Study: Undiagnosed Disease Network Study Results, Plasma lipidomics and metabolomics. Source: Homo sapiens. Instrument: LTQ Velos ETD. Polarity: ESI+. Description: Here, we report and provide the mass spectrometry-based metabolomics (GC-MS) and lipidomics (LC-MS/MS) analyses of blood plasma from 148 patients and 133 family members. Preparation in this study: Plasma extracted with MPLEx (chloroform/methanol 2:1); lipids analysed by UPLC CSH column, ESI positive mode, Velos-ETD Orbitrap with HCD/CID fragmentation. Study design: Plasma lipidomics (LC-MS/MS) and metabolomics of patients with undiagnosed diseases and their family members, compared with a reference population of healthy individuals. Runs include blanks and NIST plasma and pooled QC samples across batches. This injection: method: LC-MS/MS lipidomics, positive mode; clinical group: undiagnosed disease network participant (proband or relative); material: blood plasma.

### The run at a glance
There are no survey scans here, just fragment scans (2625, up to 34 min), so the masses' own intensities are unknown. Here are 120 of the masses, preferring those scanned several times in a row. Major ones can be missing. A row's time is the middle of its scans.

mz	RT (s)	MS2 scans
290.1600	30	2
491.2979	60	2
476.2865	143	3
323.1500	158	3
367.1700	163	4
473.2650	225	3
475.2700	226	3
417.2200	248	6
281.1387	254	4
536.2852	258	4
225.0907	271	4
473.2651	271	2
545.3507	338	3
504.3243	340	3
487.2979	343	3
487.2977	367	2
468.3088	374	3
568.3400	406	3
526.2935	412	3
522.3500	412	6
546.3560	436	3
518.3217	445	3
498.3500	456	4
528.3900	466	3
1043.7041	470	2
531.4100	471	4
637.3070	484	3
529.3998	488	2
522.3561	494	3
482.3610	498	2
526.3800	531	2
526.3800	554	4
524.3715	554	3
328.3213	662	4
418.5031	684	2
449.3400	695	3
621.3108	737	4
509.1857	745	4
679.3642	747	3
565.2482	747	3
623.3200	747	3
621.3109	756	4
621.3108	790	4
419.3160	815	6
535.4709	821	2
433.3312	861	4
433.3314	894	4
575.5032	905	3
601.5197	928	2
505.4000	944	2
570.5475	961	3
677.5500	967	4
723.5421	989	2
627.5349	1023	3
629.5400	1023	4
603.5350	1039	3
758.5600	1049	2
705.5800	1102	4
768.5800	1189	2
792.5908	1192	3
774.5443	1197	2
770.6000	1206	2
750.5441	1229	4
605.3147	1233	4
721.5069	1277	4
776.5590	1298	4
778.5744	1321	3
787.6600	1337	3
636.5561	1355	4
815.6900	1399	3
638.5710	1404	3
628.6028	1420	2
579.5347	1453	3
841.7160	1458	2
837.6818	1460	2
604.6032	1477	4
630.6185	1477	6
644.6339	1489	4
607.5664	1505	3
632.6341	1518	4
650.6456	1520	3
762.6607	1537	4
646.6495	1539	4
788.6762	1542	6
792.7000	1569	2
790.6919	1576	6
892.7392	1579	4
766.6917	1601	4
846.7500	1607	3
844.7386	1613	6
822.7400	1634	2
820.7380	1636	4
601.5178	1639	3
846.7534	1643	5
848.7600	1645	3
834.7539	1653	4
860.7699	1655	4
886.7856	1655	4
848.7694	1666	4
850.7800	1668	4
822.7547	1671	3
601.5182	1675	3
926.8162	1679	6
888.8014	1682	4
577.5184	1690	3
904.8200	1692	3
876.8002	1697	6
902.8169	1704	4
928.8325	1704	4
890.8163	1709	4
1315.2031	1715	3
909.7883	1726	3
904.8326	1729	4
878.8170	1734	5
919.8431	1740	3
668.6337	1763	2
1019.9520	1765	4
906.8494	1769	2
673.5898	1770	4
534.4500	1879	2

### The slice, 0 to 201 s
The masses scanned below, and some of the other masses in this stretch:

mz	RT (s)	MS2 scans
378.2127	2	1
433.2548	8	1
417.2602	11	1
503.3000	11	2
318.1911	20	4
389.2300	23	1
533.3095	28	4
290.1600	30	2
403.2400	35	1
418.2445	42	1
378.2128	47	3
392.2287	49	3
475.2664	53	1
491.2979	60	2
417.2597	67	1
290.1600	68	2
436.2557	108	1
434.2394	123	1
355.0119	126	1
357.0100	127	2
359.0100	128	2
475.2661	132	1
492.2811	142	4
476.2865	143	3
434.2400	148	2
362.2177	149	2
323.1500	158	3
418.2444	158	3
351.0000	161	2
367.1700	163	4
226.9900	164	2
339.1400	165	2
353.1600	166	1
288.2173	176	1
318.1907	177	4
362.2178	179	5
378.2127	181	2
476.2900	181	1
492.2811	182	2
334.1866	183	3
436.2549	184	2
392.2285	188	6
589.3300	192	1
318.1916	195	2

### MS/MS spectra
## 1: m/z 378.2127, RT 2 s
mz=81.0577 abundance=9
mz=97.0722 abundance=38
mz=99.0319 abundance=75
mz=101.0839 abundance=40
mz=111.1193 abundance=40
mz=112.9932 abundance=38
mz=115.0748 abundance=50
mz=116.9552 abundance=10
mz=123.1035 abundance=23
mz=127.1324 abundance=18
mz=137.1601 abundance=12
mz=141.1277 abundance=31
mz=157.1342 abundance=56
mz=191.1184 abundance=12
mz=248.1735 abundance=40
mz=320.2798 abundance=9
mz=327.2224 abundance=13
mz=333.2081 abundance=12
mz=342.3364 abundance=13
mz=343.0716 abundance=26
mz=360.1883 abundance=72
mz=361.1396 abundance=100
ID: Fragments with one fitting formula: 157.1342 C8H17N2O+, 141.1277 C9H17O+.

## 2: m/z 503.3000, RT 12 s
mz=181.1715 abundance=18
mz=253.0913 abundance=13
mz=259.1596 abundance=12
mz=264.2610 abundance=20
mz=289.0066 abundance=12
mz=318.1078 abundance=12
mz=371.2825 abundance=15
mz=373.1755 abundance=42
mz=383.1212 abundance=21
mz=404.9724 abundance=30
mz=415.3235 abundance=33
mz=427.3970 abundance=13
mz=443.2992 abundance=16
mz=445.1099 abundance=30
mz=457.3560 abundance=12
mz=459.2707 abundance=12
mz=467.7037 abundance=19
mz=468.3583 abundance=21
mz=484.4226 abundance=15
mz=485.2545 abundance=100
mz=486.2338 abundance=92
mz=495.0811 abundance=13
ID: Tentative composition C29H43O7+.

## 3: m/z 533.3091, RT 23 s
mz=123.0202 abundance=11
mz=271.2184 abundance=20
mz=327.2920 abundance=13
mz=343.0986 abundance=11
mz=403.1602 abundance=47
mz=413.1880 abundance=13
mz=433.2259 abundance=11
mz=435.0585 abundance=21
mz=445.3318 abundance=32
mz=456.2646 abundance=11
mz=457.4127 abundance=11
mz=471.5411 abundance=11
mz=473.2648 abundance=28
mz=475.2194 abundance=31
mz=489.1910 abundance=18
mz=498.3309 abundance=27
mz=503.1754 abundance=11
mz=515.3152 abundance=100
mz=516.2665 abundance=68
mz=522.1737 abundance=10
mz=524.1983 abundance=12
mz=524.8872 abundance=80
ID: Tentative composition C30H45O8+. A better scan would help confirm this. Some main peaks are unassigned, so the spectrum may be mixed.

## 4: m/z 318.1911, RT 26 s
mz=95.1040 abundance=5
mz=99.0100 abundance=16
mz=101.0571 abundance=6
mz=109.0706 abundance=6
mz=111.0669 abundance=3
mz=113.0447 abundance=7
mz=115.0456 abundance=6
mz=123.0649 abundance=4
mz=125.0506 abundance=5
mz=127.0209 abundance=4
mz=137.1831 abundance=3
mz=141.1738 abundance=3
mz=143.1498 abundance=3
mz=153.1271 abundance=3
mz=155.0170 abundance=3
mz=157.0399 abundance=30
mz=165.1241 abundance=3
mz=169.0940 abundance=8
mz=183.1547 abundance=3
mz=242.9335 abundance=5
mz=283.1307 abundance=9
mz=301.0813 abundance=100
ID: The ion is C15H28NO6+. A better scan would help confirm this. Some main peaks are unassigned, so the spectrum may be mixed.

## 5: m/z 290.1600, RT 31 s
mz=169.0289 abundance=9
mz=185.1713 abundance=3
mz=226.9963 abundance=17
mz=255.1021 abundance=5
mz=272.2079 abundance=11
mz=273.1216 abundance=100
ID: The ion is C13H24NO6+. A better scan would help confirm this.

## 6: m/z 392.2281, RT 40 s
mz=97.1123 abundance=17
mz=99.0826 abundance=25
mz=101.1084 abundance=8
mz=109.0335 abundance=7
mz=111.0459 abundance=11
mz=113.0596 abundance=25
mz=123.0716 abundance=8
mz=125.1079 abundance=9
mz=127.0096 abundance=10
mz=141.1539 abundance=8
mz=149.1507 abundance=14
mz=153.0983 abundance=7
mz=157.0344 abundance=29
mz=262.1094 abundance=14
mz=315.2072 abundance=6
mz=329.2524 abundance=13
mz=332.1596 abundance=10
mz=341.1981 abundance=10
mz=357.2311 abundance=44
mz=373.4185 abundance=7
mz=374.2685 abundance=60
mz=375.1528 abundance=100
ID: Fragments with one fitting formula: 125.1079 C7H13N2+, 113.0596 C6H9O2+.

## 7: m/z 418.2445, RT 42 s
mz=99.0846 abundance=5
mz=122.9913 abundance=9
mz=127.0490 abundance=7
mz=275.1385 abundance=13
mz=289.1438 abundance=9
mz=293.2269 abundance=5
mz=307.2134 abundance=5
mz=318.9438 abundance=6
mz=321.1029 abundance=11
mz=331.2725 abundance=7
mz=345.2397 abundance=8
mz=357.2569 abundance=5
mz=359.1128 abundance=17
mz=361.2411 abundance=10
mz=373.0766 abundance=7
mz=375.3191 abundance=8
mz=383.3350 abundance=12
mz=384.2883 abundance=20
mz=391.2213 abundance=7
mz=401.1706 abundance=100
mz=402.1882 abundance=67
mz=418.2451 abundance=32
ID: Tentative composition C20H36NO8+. A better scan would help confirm this. Some main peaks are unassigned, so the spectrum may be mixed.

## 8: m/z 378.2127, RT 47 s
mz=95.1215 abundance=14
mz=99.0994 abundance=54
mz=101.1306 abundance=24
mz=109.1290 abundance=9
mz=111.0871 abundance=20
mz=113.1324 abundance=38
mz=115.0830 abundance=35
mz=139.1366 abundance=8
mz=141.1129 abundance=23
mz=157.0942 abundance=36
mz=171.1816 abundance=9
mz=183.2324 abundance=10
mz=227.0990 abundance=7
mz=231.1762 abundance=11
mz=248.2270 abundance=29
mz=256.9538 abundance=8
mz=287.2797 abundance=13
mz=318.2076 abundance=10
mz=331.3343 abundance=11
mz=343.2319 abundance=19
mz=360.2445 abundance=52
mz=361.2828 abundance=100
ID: Tentative composition C17H32NO8+. A better scan would help confirm this. Some main peaks are unassigned, so the spectrum may be mixed.

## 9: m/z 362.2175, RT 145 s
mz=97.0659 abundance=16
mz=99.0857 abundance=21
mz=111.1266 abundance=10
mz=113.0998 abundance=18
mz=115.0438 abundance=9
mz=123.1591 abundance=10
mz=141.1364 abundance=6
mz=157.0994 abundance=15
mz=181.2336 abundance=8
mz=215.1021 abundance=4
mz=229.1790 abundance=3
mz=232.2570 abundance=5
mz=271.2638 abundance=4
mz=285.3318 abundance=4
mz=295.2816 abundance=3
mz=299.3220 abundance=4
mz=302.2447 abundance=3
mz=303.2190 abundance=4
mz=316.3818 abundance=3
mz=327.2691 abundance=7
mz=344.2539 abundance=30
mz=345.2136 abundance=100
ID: The ion is C17H32NO7+. A better scan would help confirm this.

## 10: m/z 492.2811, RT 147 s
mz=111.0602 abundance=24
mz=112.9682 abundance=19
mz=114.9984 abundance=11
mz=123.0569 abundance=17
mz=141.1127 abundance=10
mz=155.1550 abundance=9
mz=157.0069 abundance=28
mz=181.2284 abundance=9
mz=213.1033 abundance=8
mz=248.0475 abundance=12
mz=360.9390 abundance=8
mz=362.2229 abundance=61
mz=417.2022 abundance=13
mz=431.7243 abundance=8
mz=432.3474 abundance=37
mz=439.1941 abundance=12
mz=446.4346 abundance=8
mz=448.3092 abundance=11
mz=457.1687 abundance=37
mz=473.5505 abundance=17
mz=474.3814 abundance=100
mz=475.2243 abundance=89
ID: The ion is C23H42NO10+. A better scan would help confirm this.

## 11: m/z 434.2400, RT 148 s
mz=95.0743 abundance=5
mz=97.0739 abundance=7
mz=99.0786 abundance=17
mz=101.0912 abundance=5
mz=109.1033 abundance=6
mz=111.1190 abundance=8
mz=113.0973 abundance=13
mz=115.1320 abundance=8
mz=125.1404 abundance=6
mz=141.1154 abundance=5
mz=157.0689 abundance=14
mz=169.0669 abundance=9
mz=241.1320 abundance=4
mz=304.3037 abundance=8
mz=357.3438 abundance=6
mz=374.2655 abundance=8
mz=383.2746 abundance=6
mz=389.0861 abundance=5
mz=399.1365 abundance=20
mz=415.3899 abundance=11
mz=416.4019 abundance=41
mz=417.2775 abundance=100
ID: Tentative composition C20H36NO9+. A better scan would help confirm this. Some main peaks are unassigned, so the spectrum may be mixed.

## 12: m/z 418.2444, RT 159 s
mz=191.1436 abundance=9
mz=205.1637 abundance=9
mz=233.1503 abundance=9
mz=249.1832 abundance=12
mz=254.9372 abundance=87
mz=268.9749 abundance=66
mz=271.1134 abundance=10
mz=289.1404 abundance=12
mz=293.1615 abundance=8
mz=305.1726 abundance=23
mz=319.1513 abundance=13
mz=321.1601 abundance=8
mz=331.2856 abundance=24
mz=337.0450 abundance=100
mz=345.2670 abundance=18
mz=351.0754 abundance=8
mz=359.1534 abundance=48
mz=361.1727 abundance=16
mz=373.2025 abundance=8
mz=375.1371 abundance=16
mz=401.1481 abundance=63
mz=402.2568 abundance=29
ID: Tentative composition C20H36NO8+. A better scan would help confirm this. Some main peaks are unassigned, so the spectrum may be mixed.

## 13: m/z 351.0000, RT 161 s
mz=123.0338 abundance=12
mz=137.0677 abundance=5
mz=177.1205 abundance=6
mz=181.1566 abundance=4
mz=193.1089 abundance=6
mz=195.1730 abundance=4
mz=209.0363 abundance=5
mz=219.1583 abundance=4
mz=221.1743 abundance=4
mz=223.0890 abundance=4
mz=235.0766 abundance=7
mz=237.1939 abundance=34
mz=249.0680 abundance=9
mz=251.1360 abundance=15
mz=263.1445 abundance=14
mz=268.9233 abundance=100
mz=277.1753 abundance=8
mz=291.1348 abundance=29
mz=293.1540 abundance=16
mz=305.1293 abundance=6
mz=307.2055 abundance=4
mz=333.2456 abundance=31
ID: Reads as salt cluster ion (C8H12O8Na5+). A better scan would help confirm this.

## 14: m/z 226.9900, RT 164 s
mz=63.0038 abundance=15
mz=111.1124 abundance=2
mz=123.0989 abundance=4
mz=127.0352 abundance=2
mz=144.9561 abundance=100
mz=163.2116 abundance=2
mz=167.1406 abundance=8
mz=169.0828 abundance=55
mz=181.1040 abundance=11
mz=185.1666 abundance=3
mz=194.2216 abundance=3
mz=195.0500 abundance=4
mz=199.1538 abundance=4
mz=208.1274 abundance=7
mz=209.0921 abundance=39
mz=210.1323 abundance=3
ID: Likely inorganic or metal-containing ion. A better scan would help confirm this.

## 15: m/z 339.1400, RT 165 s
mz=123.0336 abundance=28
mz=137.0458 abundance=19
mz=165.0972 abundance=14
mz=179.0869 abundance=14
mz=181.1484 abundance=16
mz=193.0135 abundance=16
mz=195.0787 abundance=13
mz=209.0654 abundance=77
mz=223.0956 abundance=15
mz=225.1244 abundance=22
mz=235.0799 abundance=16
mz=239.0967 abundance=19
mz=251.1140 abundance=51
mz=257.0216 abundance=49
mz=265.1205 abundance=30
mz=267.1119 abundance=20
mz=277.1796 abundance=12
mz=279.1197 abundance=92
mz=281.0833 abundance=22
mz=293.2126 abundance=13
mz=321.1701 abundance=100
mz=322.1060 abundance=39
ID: Losses from the precursor: C2H4O2 to 279.1197. Fragments with one fitting formula: 137.0458 C5H5N4O+.

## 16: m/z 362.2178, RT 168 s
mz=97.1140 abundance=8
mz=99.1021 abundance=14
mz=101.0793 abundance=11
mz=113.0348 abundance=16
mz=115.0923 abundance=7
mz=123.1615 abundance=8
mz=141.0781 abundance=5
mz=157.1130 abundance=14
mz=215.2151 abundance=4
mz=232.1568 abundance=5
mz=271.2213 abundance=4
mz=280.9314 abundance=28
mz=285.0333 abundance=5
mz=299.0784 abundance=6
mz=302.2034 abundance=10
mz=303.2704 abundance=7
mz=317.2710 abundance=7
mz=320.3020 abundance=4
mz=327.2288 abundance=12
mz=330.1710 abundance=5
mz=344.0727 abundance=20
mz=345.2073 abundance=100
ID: The ion is C17H32NO7+. A better scan would help confirm this.

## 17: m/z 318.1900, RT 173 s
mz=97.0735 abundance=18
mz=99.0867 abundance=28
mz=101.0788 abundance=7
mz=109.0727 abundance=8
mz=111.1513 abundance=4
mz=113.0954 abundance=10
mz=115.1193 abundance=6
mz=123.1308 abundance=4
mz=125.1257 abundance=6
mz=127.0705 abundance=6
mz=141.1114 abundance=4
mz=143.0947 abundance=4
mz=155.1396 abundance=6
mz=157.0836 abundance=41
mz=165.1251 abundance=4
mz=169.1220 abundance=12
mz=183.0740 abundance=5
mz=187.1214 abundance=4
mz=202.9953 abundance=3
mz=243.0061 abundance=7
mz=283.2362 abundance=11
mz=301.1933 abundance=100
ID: The ion is C15H28NO6+. A better scan would help confirm this. Some main peaks are unassigned, so the spectrum may be mixed.

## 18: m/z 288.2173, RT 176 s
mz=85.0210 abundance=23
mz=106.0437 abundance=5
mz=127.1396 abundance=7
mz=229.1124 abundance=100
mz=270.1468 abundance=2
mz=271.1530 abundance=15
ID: Tentative composition C15H30NO4+. A better scan would help confirm this.

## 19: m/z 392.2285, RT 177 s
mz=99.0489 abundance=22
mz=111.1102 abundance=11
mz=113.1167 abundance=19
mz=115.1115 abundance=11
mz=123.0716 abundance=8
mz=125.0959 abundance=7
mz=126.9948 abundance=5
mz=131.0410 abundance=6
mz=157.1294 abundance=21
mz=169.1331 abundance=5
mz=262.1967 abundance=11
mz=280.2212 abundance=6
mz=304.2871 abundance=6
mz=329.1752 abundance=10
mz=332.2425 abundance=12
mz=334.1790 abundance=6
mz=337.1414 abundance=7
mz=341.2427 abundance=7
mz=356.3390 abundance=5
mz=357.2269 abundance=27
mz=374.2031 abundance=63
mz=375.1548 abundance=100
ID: Tentative composition C19H30N5O4+. A better scan would help confirm this.

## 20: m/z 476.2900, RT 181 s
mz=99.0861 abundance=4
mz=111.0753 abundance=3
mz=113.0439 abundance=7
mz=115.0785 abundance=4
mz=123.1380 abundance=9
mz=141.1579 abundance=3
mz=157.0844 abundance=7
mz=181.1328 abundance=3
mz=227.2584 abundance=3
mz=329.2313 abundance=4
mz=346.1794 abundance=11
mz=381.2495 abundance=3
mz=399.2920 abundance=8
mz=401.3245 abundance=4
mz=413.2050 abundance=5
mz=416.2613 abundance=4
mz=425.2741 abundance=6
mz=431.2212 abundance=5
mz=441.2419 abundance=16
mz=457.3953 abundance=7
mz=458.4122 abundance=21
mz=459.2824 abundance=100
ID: Tentative composition C29H38N3O3+. A better scan would help confirm this. Some main peaks are unassigned, so the spectrum may be mixed.

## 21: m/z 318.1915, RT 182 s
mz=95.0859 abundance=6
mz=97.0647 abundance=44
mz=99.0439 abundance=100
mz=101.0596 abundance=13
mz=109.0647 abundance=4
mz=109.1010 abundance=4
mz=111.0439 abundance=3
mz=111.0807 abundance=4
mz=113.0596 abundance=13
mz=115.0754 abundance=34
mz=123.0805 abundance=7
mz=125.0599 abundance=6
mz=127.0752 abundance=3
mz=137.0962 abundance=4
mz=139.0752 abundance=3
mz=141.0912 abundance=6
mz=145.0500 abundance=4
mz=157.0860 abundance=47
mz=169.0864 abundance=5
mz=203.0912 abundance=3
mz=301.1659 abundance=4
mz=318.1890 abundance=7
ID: The ion is C15H28NO6+.
Annotated peaks:
95.0859 C7H11+
97.0647 C6H9O+
99.0439 C5H7O2+
101.0596 C5H9O2+
109.1010 C8H13+
113.0596 C6H9O2+
115.0754 C6H11O2+
123.0805 C8H11O+
125.0599 C7H9O2+
137.0962 C9H13O+
141.0912 C8H13O2+
145.0500 C6H9O4+
157.0860 C8H13O3+
169.0864 C9H13O3+
301.1659 C15H25O6+
318.1890 C15H28NO6+ (precursor)

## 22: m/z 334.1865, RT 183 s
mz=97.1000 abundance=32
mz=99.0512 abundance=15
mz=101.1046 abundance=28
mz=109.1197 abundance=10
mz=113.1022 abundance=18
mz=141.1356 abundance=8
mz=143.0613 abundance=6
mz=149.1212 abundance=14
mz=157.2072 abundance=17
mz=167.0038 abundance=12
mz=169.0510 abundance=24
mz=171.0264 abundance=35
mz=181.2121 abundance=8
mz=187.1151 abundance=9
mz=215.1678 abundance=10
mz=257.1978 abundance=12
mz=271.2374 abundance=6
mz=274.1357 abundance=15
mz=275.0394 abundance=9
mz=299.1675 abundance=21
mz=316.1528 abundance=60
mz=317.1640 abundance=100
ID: Tentative composition C15H28NO7+. A better scan would help confirm this.

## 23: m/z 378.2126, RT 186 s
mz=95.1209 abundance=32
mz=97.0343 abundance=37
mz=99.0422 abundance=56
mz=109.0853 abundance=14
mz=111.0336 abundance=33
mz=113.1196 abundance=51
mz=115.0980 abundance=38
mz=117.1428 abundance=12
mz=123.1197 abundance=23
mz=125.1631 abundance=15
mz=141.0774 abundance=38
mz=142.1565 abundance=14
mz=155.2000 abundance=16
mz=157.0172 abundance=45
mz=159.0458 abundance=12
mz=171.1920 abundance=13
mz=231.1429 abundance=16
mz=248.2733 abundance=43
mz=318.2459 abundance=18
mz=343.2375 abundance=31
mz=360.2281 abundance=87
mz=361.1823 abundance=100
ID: Fragments with one fitting formula: 141.0774 C5H9N4O+, 115.0980 C4H11N4+.

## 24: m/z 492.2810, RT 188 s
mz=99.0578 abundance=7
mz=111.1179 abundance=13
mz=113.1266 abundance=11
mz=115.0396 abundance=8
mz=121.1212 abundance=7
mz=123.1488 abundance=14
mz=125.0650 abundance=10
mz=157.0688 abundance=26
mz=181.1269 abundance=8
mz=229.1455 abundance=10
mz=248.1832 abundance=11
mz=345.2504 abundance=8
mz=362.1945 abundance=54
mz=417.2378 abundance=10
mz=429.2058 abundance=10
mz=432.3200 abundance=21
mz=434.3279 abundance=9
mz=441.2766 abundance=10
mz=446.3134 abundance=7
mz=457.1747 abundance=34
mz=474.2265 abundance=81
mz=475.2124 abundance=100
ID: The ion is C23H42NO10+. A better scan would help confirm this.

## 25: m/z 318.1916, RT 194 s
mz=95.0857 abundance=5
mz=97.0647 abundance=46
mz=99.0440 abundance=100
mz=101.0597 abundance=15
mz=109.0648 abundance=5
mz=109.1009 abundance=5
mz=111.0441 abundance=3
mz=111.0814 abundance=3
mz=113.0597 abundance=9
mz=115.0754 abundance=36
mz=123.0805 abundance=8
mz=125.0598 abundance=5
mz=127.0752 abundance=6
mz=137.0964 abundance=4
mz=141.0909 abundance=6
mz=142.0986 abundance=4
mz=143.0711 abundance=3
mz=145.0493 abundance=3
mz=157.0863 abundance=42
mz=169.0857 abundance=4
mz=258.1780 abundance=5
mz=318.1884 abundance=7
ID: Ion C15H28NO6+, likely [M+NH4]+ of C15H24O6; structure open.
Annotated peaks:
95.0857 C7H11+
97.0647 C6H9O+
99.0440 C5H7O2+
101.0597 C5H9O2+
109.0648 C7H9O+
109.1009 C8H13+
113.0597 C6H9O2+
115.0754 C6H11O2+
123.0805 C8H11O+
125.0598 C7H9O2+
127.0752 C7H11O2+
137.0964 C9H13O+
141.0909 C8H13O2+
157.0863 C8H13O3+
169.0857 C9H13O3+
318.1884 C15H28NO6+ (precursor)

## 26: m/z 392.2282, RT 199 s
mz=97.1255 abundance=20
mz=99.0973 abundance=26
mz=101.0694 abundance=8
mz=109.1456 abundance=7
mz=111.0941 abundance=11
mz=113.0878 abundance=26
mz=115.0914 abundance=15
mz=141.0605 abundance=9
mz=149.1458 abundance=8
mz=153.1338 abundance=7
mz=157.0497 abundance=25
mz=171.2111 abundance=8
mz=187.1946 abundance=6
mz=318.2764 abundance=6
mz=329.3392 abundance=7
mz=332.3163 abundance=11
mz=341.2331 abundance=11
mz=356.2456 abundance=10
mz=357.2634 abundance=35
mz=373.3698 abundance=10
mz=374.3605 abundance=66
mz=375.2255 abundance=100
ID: Fragments with one fitting formula: 171.2111 C12H27+, 157.0497 C7H9O4+.

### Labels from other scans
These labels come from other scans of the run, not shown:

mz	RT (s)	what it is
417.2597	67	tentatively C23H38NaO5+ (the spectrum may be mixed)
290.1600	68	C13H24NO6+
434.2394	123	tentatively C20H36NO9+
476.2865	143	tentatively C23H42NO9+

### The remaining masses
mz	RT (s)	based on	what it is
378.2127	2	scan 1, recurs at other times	not assigned (perhaps background, or a peak's tail)
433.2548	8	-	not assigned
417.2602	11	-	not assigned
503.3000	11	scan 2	tentatively C29H43O7+
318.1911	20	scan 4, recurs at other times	probably C15H28NO6+ (the spectrum may be mixed) (perhaps background, or a peak's tail)
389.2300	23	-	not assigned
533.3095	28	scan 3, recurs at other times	tentatively C30H45O8+ (the spectrum may be mixed) (perhaps background, or a peak's tail)
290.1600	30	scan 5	probably C13H24NO6+
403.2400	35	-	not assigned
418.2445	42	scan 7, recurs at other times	tentatively C20H36NO8+ (the spectrum may be mixed) (perhaps background, or a peak's tail)
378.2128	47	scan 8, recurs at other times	tentatively C17H32NO8+ (the spectrum may be mixed) (perhaps background, or a peak's tail)
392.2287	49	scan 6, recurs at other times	not assigned (perhaps background, or a peak's tail)
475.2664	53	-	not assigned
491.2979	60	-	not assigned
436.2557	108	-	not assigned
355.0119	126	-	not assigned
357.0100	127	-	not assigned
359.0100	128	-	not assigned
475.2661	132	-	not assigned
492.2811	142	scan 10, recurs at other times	probably C23H42NO10+ (perhaps background, or a peak's tail)
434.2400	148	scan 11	tentatively C20H36NO9+ (the spectrum may be mixed)
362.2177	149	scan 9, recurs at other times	probably C17H32NO7+ (perhaps background, or a peak's tail)
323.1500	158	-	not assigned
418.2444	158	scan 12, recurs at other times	tentatively C20H36NO8+ (the spectrum may be mixed) (perhaps background, or a peak's tail)
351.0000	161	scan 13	probably a salt cluster ion
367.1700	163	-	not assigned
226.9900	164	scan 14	probably an inorganic or metal-containing ion
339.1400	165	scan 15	not assigned
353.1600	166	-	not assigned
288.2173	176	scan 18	tentatively C15H30NO4+
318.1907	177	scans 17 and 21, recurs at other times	probably C15H28NO6+ (the spectrum may be mixed) (perhaps background, or a peak's tail)
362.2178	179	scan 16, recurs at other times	probably C17H32NO7+ (perhaps background, or a peak's tail)
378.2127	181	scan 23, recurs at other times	not assigned (perhaps background, or a peak's tail)
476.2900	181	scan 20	tentatively C29H38N3O3+ (the spectrum may be mixed)
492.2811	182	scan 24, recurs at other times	probably C23H42NO10+ (perhaps background, or a peak's tail)
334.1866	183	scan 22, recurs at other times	tentatively C15H28NO7+ (perhaps background, or a peak's tail)
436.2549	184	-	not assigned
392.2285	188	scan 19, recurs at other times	tentatively C19H30N5O4+ (perhaps background, or a peak's tail)
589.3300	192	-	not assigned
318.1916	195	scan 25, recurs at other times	probably C15H24O6 [M+NH4]+ (perhaps background, or a peak's tail)